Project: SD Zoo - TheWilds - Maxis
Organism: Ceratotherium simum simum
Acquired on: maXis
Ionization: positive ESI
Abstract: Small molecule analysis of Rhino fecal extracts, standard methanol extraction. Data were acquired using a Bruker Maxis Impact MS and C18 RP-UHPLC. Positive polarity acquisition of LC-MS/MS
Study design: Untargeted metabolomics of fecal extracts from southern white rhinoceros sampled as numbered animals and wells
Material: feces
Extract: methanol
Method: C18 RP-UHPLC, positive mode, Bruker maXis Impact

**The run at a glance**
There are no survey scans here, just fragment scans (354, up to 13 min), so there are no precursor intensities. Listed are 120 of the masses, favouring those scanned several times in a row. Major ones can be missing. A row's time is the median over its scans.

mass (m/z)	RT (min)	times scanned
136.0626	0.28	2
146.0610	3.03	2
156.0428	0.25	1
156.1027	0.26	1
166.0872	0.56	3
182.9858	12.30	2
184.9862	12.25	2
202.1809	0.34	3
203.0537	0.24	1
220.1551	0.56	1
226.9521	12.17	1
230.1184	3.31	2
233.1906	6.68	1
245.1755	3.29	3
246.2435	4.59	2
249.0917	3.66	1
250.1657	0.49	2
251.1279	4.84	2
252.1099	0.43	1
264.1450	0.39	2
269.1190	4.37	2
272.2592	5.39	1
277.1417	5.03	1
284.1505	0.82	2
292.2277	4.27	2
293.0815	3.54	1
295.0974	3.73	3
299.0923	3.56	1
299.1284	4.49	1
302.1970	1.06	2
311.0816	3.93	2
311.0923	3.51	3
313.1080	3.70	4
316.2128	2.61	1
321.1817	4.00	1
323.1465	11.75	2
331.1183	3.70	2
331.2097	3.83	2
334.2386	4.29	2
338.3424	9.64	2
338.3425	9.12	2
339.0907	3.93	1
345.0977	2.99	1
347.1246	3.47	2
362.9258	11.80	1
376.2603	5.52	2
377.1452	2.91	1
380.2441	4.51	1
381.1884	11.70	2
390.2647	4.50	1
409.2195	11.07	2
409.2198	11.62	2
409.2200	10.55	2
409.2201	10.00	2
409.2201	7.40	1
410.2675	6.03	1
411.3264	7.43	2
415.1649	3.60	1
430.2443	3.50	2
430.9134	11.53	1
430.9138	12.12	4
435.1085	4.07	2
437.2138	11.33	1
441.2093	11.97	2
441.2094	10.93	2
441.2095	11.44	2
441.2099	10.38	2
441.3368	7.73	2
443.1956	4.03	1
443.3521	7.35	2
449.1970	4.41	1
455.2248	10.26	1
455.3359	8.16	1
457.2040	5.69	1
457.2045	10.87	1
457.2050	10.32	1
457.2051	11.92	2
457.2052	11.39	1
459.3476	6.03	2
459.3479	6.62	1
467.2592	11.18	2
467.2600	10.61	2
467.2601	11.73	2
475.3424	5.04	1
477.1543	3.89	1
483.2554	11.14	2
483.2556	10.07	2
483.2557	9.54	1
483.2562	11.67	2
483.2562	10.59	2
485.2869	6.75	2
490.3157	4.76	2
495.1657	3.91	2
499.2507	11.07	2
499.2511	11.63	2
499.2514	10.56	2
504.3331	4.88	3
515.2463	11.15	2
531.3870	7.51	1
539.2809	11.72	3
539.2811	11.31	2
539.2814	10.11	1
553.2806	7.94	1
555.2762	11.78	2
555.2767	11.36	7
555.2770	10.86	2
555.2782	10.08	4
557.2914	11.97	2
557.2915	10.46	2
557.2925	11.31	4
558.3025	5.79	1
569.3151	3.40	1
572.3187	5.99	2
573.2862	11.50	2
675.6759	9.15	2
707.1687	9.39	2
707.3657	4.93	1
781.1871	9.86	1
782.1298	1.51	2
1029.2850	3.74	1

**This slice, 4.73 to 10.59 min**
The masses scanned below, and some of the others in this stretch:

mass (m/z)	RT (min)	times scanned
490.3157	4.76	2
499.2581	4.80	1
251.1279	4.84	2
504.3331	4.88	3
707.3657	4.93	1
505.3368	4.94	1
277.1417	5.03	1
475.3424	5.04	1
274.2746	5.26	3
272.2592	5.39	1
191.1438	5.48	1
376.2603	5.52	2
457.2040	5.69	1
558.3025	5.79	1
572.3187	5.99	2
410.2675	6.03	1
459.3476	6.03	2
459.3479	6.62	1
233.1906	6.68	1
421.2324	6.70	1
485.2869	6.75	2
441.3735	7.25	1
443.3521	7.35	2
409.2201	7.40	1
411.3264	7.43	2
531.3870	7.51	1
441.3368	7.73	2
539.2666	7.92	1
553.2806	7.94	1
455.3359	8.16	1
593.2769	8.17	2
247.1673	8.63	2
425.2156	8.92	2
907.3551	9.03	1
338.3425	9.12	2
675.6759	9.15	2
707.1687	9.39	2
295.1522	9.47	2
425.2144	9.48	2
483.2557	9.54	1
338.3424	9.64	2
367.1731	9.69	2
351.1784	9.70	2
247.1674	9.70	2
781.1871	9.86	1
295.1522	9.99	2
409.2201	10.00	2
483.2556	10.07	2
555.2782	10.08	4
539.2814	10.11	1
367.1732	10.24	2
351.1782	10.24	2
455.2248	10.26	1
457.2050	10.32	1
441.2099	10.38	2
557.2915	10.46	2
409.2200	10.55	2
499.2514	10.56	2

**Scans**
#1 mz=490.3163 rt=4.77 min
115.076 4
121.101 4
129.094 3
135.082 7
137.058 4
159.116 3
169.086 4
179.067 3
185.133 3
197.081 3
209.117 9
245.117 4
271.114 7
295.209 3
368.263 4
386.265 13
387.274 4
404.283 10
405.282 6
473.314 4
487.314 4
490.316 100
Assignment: Best ion formula, uncertain: C28H44NO6+. A better scan would help confirm this. (p = 0.76).
Peak assignments:
- m/z 490.316 C28H44NO6+ precursor
- m/z 404.283 C24H38NO4+ (loss of C4H6O2)
- m/z 387.274 C21H39O6+
- m/z 368.263 C24H34NO2+
- m/z 295.209 C21H27O+
- m/z 245.117 C15H17O3+
- m/z 209.117 C12H17O3+
- m/z 197.081 C10H13O4+
- m/z 185.133 C14H17+
- m/z 169.086 C9H13O3+
- m/z 135.082 C9H11O+
- m/z 121.101 C9H13+
- m/z 115.076 C6H11O2+

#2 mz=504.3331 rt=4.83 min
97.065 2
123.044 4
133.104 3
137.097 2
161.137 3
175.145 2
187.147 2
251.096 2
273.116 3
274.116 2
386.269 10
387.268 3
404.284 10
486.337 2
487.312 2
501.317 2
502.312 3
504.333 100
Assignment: Best ion formula, uncertain: C29H46NO6+. A better scan would help confirm this. (p = 0.74).
Peak assignments:
- m/z 504.333 C29H46NO6+ precursor
- m/z 487.312 C29H43O6+ (loss of NH3)
- m/z 404.284 C24H38NO4+
- m/z 387.268 C28H35O+
- m/z 273.116 C16H17O4+
- m/z 187.147 C14H19+
- m/z 137.097 C9H13O+
- m/z 97.065 C6H9O+

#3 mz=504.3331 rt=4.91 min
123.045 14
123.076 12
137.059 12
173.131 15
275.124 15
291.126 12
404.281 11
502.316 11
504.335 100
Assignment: Best ion formula, uncertain: C29H46NO6+. A better scan would help confirm this.

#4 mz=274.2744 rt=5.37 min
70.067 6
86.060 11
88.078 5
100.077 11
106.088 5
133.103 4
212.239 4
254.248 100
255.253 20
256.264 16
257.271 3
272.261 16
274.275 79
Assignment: Ion formula C16H36NO2+; adduct and structure open.

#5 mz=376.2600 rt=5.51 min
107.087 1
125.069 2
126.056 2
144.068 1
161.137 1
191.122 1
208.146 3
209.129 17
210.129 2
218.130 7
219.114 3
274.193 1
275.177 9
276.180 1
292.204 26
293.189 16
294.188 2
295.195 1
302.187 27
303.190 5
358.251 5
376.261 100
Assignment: [M+H]+ of C21H33N3O3, probably CC(C)(C)C(=O)Nc1cc(NC(=O)C(C)(C)C)cc(NC(=O)C(C)(C)C)c1. (p = 0.70).
Peak assignments:
- m/z 376.261 C21H34N3O3+ precursor
- m/z 358.251 C21H32N3O2+ (loss of H2O)
- m/z 302.187 C17H24N3O2+ (loss of C4H10O)
- m/z 294.188 C20H24NO+
- m/z 292.204 C16H26N3O2+ (*Nc1cc(NC(=O)C(C)(C)C)cc(NC(=O)C(C)(C)C)c1)
- m/z 275.177 C16H23N2O2+ (*c1cc(NC(=O)C(C)(C)C)cc(NC(=O)C(C)(C)C)c1)
- m/z 274.193 C16H24N3O+
- m/z 219.114 C12H15N2O2+
- m/z 218.130 C12H16N3O+
- m/z 209.129 C11H17N2O2+
- m/z 208.146 C11H18N3O+
- m/z 126.056 C6H8NO2+
Structure candidates for C21H33N3O3 [M+H]+, most likely first:
- 0.70 CC(C)(C)C(=O)Nc1cc(NC(=O)C(C)(C)C)cc(NC(=O)C(C)(C)C)c1
- 0.30 something else

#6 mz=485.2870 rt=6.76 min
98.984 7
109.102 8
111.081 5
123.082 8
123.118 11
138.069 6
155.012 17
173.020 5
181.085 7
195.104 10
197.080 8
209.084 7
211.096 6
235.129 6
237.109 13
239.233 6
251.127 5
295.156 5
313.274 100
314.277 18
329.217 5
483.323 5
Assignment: Likely the lipid LPG 16:0 (C22H45O9P, [M+H]+). A better scan would help confirm this. (p = 0.74).
Peak assignments:
- m/z 313.274 C19H37O3+
- m/z 251.127 C14H19O4+
- m/z 211.096 C11H15O4+
- m/z 209.084 C11H13O4+
- m/z 197.080 C10H13O4+
- m/z 195.104 C11H15O3+
- m/z 181.085 C10H13O3+
- m/z 123.118 C9H15+
- m/z 123.082 C8H11O+
- m/z 111.081 C7H11O+
- m/z 109.102 C8H13+
- m/z 98.984 H4O4P+

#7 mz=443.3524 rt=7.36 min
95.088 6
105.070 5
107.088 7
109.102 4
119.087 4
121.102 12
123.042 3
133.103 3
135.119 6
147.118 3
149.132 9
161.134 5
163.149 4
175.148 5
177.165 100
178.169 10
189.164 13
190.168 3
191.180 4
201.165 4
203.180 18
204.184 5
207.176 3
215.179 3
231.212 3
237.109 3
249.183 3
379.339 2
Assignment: Ion C29H47O3+, likely [M+H]+ of C29H46O3; structure open. (p = 0.86).
Peak assignments:
- m/z 203.180 C15H23+
- m/z 201.165 C15H21+
- m/z 191.180 C14H23+
- m/z 189.164 C14H21+
- m/z 177.165 C13H21+
- m/z 175.148 C13H19+
- m/z 161.134 C12H17+
- m/z 149.132 C11H17+
- m/z 135.119 C10H15+
- m/z 121.102 C9H13+
- m/z 119.087 C9H11+
- m/z 107.088 C8H11+
- m/z 105.070 C8H9+
- m/z 95.088 C7H11+

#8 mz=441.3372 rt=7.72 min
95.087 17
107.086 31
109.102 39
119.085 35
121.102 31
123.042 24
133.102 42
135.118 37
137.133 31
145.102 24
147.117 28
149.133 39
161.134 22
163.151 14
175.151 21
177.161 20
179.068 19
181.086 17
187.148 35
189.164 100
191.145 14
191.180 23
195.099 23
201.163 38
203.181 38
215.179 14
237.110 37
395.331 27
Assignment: Ion formula C29H45O3+; adduct and structure open. A better scan would help confirm this. (p = 0.98).
Peak assignments:
- m/z 395.331 C28H43O+ (loss of CH2O2)
- m/z 215.179 C16H23+
- m/z 203.181 C15H23+
- m/z 201.163 C15H21+
- m/z 191.180 C14H23+
- m/z 191.145 C13H19O+
- m/z 189.164 C14H21+
- m/z 187.148 C14H19+
- m/z 181.086 C10H13O3+
- m/z 175.151 C13H19+
- m/z 163.151 C12H19+
- m/z 161.134 C12H17+
- m/z 149.133 C11H17+
- m/z 147.117 C11H15+
- m/z 145.102 C11H13+
- m/z 137.133 C10H17+
- m/z 135.118 C10H15+
- m/z 133.102 C10H13+
- m/z 121.102 C9H13+
- m/z 119.085 C9H11+
- m/z 109.102 C8H13+
- m/z 107.086 C8H11+
- m/z 95.087 C7H11+

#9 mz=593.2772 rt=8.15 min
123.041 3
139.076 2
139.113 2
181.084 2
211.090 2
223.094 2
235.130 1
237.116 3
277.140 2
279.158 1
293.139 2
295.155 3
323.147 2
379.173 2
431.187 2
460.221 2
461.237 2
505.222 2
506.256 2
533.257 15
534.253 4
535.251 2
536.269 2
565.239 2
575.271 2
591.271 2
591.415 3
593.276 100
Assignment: Best ion formula, uncertain: C32H42NaO9+. A better scan would help confirm this. (p = 0.54).
Peak assignments:
- m/z 593.276 C32H42NaO9+ precursor
- m/z 575.271 C32H40NaO8+ (loss of H2O)
- m/z 565.239 C30H38NaO9+ (loss of C2H4)
- m/z 431.187 C25H28NaO5+
- m/z 379.173 C18H28NaO7+
- m/z 277.140 C14H22NaO4+
- m/z 235.130 C12H20NaO3+
- m/z 223.094 C10H16NaO4+
- m/z 181.084 C8H14NaO3+
- m/z 139.113 C9H15O+
- m/z 139.076 C8H11O2+

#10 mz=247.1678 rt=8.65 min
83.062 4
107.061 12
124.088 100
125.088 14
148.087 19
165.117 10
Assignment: Best ion formula, uncertain: C12H19N6+. (p = 0.74).
Peak assignments:
- m/z 148.087 C8H10N3+ (loss of C4H9N3)
- m/z 124.088 C6H10N3+
- m/z 107.061 C6H7N2+
- m/z 83.062 C4H7N2+

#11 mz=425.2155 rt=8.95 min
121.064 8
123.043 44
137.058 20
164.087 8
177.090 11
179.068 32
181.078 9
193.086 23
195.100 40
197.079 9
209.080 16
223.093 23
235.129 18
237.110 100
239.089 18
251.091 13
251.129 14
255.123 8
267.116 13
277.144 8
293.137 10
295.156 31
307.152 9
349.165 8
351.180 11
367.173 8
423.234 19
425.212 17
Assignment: Ion C20H34NaO8+, likely [M+Na]+ of C20H34O8; structure open. (p = 0.90).
Peak assignments:
- m/z 367.173 C17H28NaO7+ (loss of C3H6O)
- m/z 307.152 C15H24NaO5+
- m/z 293.137 C14H22NaO5+
- m/z 277.144 C14H22NaO4+
- m/z 251.091 C11H16NaO5+
- m/z 239.089 C10H16NaO5+
- m/z 197.079 C8H14NaO4+
- m/z 195.100 C9H16NaO3+
- m/z 179.068 C8H12NaO3+
- m/z 177.090 C9H14NaO2+
- m/z 137.058 C6H10NaO2+

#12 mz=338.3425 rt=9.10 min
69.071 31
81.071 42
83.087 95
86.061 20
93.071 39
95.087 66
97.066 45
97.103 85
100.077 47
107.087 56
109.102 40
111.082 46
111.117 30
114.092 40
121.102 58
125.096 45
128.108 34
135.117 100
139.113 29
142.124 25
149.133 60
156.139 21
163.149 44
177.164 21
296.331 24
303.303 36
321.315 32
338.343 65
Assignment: Ion C22H44NO+, likely [M+H]+ of C22H43NO; structure open. (p = 0.96).
Peak assignments:
- m/z 338.343 C22H44NO+ precursor
- m/z 321.315 C22H41O+ (loss of NH3)
- m/z 303.303 C22H39+ (loss of H2O + NH3)
- m/z 296.331 C20H42N+ (loss of C2H2O)
- m/z 177.164 C13H21+
- m/z 163.149 C12H19+
- m/z 156.139 C9H18NO+
- m/z 149.133 C11H17+
- m/z 142.124 C8H16NO+
- m/z 139.113 C9H15O+
- m/z 135.117 C10H15+
- m/z 128.108 C7H14NO+
- m/z 125.096 C8H13O+
- m/z 121.102 C9H13+
- m/z 114.092 C6H12NO+
- m/z 111.117 C8H15+
- m/z 111.082 C7H11O+
- m/z 109.102 C8H13+
- m/z 107.087 C8H11+
- m/z 100.077 C5H10NO+
- m/z 97.103 C7H13+
- m/z 97.066 C6H9O+
- m/z 95.087 C7H11+
- m/z 93.071 C7H9+
- m/z 86.061 C4H8NO+
- m/z 83.087 C6H11+
- m/z 81.071 C6H9+
- m/z 69.071 C5H9+

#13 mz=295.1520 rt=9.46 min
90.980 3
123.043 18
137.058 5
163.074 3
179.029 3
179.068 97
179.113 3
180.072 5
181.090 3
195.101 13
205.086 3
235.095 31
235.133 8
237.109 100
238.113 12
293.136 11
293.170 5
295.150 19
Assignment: Best ion formula, uncertain: C14H24NaO5+. (p = 0.80).
Peak assignments:
- m/z 235.133 C12H20NaO3+ (loss of C2H4O2)
- m/z 235.095 C11H16NaO4+ (loss of C3H8O)
- m/z 179.068 C8H12NaO3+
- m/z 137.058 C6H10NaO2+
Structure candidates for C14H24O5 [M+Na]+, most likely first:
- 0.16 1,2-bis[(4S)-2,2-dimethyl-1,3-dioxolan-4-yl]but-3-en-2-ol, C=CC(O)(CC1COC(C)(C)O1)C1COC(C)(C)O1
- 0.84 something else

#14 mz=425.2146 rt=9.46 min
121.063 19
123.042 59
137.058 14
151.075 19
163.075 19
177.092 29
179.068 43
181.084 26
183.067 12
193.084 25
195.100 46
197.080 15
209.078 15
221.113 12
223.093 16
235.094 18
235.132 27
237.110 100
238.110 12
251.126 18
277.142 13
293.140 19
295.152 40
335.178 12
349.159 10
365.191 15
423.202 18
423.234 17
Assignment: Ion C20H34NaO8+, likely [M+Na]+ of C20H34O8; structure open. (p = 0.90).
Peak assignments:
- m/z 295.152 C14H24NaO5+
- m/z 293.140 C14H22NaO5+
- m/z 277.142 C14H22NaO4+
- m/z 251.126 C12H20NaO4+
- m/z 235.094 C11H16NaO4+
- m/z 209.078 C9H14NaO4+
- m/z 197.080 C8H14NaO4+
- m/z 195.100 C9H16NaO3+
- m/z 193.084 C9H14NaO3+
- m/z 183.067 C9H11O4+
- m/z 181.084 C8H14NaO3+
- m/z 179.068 C8H12NaO3+
- m/z 137.058 C6H10NaO2+
- m/z 121.063 C6H10NaO+

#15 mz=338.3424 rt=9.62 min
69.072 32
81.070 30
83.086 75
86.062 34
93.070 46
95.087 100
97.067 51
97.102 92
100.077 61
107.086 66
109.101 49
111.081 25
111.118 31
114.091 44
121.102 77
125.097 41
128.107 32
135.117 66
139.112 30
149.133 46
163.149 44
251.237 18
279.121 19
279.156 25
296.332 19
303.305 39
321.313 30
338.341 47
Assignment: Ion C22H44NO+, likely [M+H]+ of C22H43NO; structure open. A better scan would help confirm this. (p = 0.81).
Peak assignments:
- m/z 338.341 C22H44NO+ precursor
- m/z 303.305 C22H39+ (loss of H2O + NH3)
- m/z 296.332 C20H42N+ (loss of C2H2O)
- m/z 251.237 C17H31O+ (loss of C5H13N)
- m/z 163.149 C12H19+
- m/z 149.133 C11H17+
- m/z 139.112 C9H15O+
- m/z 135.117 C10H15+
- m/z 128.107 C7H14NO+
- m/z 125.097 C8H13O+
- m/z 121.102 C9H13+
- m/z 114.091 C6H12NO+
- m/z 111.118 C8H15+
- m/z 111.081 C7H11O+
- m/z 109.101 C8H13+
- m/z 107.086 C8H11+
- m/z 100.077 C5H10NO+
- m/z 97.102 C7H13+
- m/z 97.067 C6H9O+
- m/z 95.087 C7H11+
- m/z 93.070 C7H9+
- m/z 86.062 C4H8NO+
- m/z 83.086 C6H11+
- m/z 81.070 C6H9+
- m/z 69.072 C5H9+

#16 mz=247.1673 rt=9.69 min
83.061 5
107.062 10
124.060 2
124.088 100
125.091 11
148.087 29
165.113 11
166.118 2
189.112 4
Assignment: Best ion formula, uncertain: C12H19N6+. (p = 0.74).
Peak assignments:
- m/z 165.113 C8H13N4+ (loss of C4H6N2)
- m/z 148.087 C8H10N3+ (loss of C4H9N3)
- m/z 124.088 C6H10N3+
- m/z 107.062 C6H7N2+
- m/z 83.061 C4H7N2+

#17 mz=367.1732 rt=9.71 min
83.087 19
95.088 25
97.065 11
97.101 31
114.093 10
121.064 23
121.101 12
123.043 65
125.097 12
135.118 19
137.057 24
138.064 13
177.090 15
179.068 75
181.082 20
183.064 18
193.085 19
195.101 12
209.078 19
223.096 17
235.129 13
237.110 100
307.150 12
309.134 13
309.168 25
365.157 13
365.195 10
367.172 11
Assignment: Ion C17H28NaO7+, likely [M+Na]+ of C17H28O7; structure open. A better scan would help confirm this. (p = 0.74).
Peak assignments:
- m/z 367.172 C17H28NaO7+ precursor
- m/z 307.150 C15H24NaO5+ (loss of C2H4O2)
- m/z 209.078 C9H14NaO4+
- m/z 195.101 C9H16NaO3+
- m/z 193.085 C9H14NaO3+
- m/z 183.064 C7H12NaO4+
- m/z 179.068 C8H12NaO3+
- m/z 177.090 C9H14NaO2+
- m/z 137.057 C6H10NaO2+
- m/z 135.118 C10H15+
- m/z 125.097 C8H13O+
- m/z 121.064 C6H10NaO+
- m/z 97.101 C7H13+
- m/z 95.088 C7H11+
- m/z 83.087 C6H11+

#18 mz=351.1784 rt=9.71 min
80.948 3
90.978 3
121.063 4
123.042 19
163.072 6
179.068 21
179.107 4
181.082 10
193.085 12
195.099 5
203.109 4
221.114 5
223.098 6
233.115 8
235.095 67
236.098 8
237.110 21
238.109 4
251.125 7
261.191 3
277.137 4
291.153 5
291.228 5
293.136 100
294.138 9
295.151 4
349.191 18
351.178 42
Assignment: Ion C17H28NaO6+, likely [M+Na]+ of C17H28O6; structure open. (p = 0.83).
Peak assignments:
- m/z 351.178 C17H28NaO6+ precursor
- m/z 293.136 C14H22NaO5+ (loss of C3H6O)
- m/z 251.125 C12H20NaO4+
- m/z 235.095 C11H16NaO4+
- m/z 233.115 C12H18NaO3+
- m/z 221.114 C11H18NaO3+
- m/z 195.099 C9H16NaO3+
- m/z 193.085 C9H14NaO3+
- m/z 179.068 C8H12NaO3+
- m/z 121.063 C6H10NaO+

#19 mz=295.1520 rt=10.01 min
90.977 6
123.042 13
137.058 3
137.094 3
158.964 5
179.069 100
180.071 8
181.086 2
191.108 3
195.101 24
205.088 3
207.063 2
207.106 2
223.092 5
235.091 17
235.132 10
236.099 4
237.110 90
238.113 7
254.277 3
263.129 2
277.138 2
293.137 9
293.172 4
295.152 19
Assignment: Best ion formula, uncertain: C14H24NaO5+. (p = 0.80).
Peak assignments:
- m/z 295.152 C14H24NaO5+ precursor
- m/z 235.132 C12H20NaO3+ (loss of C2H4O2)
- m/z 179.069 C8H12NaO3+
Structure candidates for C14H24O5 [M+Na]+, most likely first:
- 0.16 1,2-bis[(4S)-2,2-dimethyl-1,3-dioxolan-4-yl]but-3-en-2-ol, C=CC(O)(CC1COC(C)(C)O1)C1COC(C)(C)O1
- 0.84 something else

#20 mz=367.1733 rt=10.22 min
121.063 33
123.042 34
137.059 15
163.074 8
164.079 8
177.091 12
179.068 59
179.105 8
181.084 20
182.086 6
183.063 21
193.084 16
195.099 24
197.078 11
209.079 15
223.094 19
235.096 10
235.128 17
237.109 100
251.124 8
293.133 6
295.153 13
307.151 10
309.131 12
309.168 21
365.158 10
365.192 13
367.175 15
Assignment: Ion C17H28NaO7+, likely [M+Na]+ of C17H28O7; structure open. A better scan would help confirm this. (p = 0.74).
Peak assignments:
- m/z 367.175 C17H28NaO7+ precursor
- m/z 309.131 C14H22NaO6+ (loss of C3H6O)
- m/z 307.151 C15H24NaO5+ (loss of C2H4O2)
- m/z 235.096 C11H16NaO4+
- m/z 223.094 C10H16NaO4+
- m/z 209.079 C9H14NaO4+
- m/z 197.078 C8H14NaO4+
- m/z 195.099 C9H16NaO3+
- m/z 193.084 C9H14NaO3+
- m/z 183.063 C7H12NaO4+
- m/z 181.084 C8H14NaO3+
- m/z 179.105 C9H16NaO2+
- m/z 179.068 C8H12NaO3+
- m/z 163.074 C8H12NaO2+
- m/z 137.059 C6H10NaO2+
- m/z 121.063 C6H10NaO+

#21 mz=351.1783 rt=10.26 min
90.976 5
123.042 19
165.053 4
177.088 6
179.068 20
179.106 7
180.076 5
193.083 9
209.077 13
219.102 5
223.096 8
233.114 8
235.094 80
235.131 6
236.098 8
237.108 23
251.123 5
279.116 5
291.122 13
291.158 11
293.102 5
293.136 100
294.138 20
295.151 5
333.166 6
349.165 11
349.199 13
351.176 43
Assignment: Ion C17H28NaO6+, likely [M+Na]+ of C17H28O6; structure open. (p = 0.84).
Peak assignments:
- m/z 333.166 C17H26NaO5+ (loss of H2O)
- m/z 295.151 C14H24NaO5+ (loss of C3H4O)
- m/z 293.136 C14H22NaO5+ (loss of C3H6O)
- m/z 293.102 C13H18NaO6+ (loss of C4H10)
- m/z 291.158 C15H24NaO4+ (loss of C2H4O2)
- m/z 291.122 C14H20NaO5+ (loss of C3H8O)
- m/z 235.131 C12H20NaO3+
- m/z 235.094 C11H16NaO4+
- m/z 233.114 C12H18NaO3+
- m/z 219.102 C11H16NaO3+
- m/z 193.083 C9H14NaO3+
- m/z 179.068 C8H12NaO3+
- m/z 177.088 C9H14NaO2+
- m/z 165.053 C7H10NaO3+

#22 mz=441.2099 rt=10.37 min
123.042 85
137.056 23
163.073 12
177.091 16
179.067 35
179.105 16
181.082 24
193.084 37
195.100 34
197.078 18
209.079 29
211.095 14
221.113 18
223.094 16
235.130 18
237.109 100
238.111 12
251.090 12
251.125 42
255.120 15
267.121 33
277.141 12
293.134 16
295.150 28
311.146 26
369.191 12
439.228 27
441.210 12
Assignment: Ion C20H34NaO9+, likely [M+Na]+ of C20H34O9; structure open. A better scan would help confirm this. (p = 0.77).
Peak assignments:
- m/z 441.210 C20H34NaO9+ precursor
- m/z 311.146 C14H24NaO6+
- m/z 295.150 C14H24NaO5+
- m/z 277.141 C14H22NaO4+
- m/z 267.121 C12H20NaO5+
- m/z 255.120 C11H20NaO5+
- m/z 251.125 C12H20NaO4+
- m/z 251.090 C11H16NaO5+
- m/z 235.130 C12H20NaO3+
- m/z 223.094 C10H16NaO4+
- m/z 211.095 C9H16NaO4+
- m/z 209.079 C9H14NaO4+
- m/z 197.078 C8H14NaO4+
- m/z 195.100 C9H16NaO3+
- m/z 193.084 C9H14NaO3+
- m/z 179.105 C9H16NaO2+
- m/z 179.067 C8H12NaO3+
- m/z 163.073 C8H12NaO2+

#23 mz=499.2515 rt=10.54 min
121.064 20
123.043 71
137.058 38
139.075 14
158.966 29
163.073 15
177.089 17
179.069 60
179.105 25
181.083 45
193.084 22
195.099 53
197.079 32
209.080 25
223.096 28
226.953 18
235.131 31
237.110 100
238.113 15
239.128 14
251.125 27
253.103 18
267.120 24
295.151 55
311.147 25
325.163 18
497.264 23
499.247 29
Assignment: Best ion formula, uncertain: C23H40NaO10+. A better scan would help confirm this. (p = 0.70).
Peak assignments:
- m/z 311.147 C14H24NaO6+
- m/z 295.151 C14H24NaO5+
- m/z 251.125 C12H20NaO4+
- m/z 235.131 C12H20NaO3+
- m/z 209.080 C9H14NaO4+
- m/z 197.079 C8H14NaO4+
- m/z 195.099 C9H16NaO3+
- m/z 193.084 C9H14NaO3+
- m/z 181.083 C8H14NaO3+
- m/z 179.105 C9H16NaO2+
- m/z 179.069 C8H12NaO3+
- m/z 177.089 C9H14NaO2+
- m/z 163.073 C8H12NaO2+
- m/z 137.058 C6H10NaO2+

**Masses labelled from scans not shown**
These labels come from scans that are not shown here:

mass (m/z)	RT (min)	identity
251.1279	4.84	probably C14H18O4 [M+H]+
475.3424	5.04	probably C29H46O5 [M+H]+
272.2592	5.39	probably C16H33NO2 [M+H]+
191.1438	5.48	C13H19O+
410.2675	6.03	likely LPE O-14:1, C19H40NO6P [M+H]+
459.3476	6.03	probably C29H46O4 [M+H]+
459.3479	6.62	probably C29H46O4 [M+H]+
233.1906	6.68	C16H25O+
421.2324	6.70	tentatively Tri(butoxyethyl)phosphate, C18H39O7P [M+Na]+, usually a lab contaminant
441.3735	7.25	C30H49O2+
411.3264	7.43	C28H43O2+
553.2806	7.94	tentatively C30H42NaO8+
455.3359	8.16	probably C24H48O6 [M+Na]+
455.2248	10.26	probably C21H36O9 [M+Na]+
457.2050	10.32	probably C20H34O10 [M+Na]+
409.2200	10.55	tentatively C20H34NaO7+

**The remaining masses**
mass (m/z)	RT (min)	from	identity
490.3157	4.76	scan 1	tentatively C28H44NO6+
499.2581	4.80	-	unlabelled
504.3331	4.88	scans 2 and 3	tentatively C29H46NO6+
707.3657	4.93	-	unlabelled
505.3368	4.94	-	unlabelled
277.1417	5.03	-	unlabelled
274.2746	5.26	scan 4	probably C16H36NO2+
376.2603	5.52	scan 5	likely CC(C)(C)C(=O)Nc1cc(NC(=O)C(C)(C)C)cc(NC(=O)C(C)(C)C)c1, C21H33N3O3 [M+H]+, usually a lab contaminant
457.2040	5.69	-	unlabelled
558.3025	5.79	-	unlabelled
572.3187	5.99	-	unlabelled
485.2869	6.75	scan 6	likely LPG 16:0, C22H45O9P [M+H]+
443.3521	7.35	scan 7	probably C29H46O3 [M+H]+
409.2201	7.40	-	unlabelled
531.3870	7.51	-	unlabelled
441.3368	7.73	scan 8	probably C29H45O3+
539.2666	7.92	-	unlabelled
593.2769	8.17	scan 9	tentatively C32H42NaO9+
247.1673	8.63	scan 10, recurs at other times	tentatively C12H19N6+ (perhaps background, or a peak's tail)
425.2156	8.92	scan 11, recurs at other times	probably C20H34O8 [M+Na]+ (perhaps background, or a peak's tail)
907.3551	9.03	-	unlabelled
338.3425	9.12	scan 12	probably C22H43NO [M+H]+
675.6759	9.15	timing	probably [2M+H]+ of the molecule that gives 338.3425 (C22H43NO)
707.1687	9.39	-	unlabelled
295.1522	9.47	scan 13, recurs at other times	tentatively C14H24NaO5+ (perhaps background, or a peak's tail)
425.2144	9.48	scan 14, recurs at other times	probably C20H34O8 [M+Na]+ (perhaps background, or a peak's tail)
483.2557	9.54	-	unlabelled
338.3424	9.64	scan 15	probably C22H43NO [M+H]+
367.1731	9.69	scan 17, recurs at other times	probably C17H28O7 [M+Na]+ (perhaps background, or a peak's tail)
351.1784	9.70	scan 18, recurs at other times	probably C17H28O6 [M+Na]+ (perhaps background, or a peak's tail)
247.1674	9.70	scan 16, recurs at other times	tentatively C12H19N6+ (perhaps background, or a peak's tail)
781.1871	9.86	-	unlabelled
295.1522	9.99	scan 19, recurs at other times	tentatively C14H24NaO5+ (perhaps background, or a peak's tail)
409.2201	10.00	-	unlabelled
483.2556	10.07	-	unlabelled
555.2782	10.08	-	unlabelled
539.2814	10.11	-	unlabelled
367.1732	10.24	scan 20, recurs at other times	probably C17H28O7 [M+Na]+ (perhaps background, or a peak's tail)
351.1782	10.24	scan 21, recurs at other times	probably C17H28O6 [M+Na]+ (perhaps background, or a peak's tail)
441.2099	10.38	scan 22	probably C20H34O9 [M+Na]+
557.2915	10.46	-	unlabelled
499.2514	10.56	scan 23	tentatively C23H40NaO10+

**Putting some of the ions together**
- At 9.12 min, 2 masses probably come from one molecule, C22H43NO: 338.3425 [M+H]+ and 675.6759 [2M+H]+.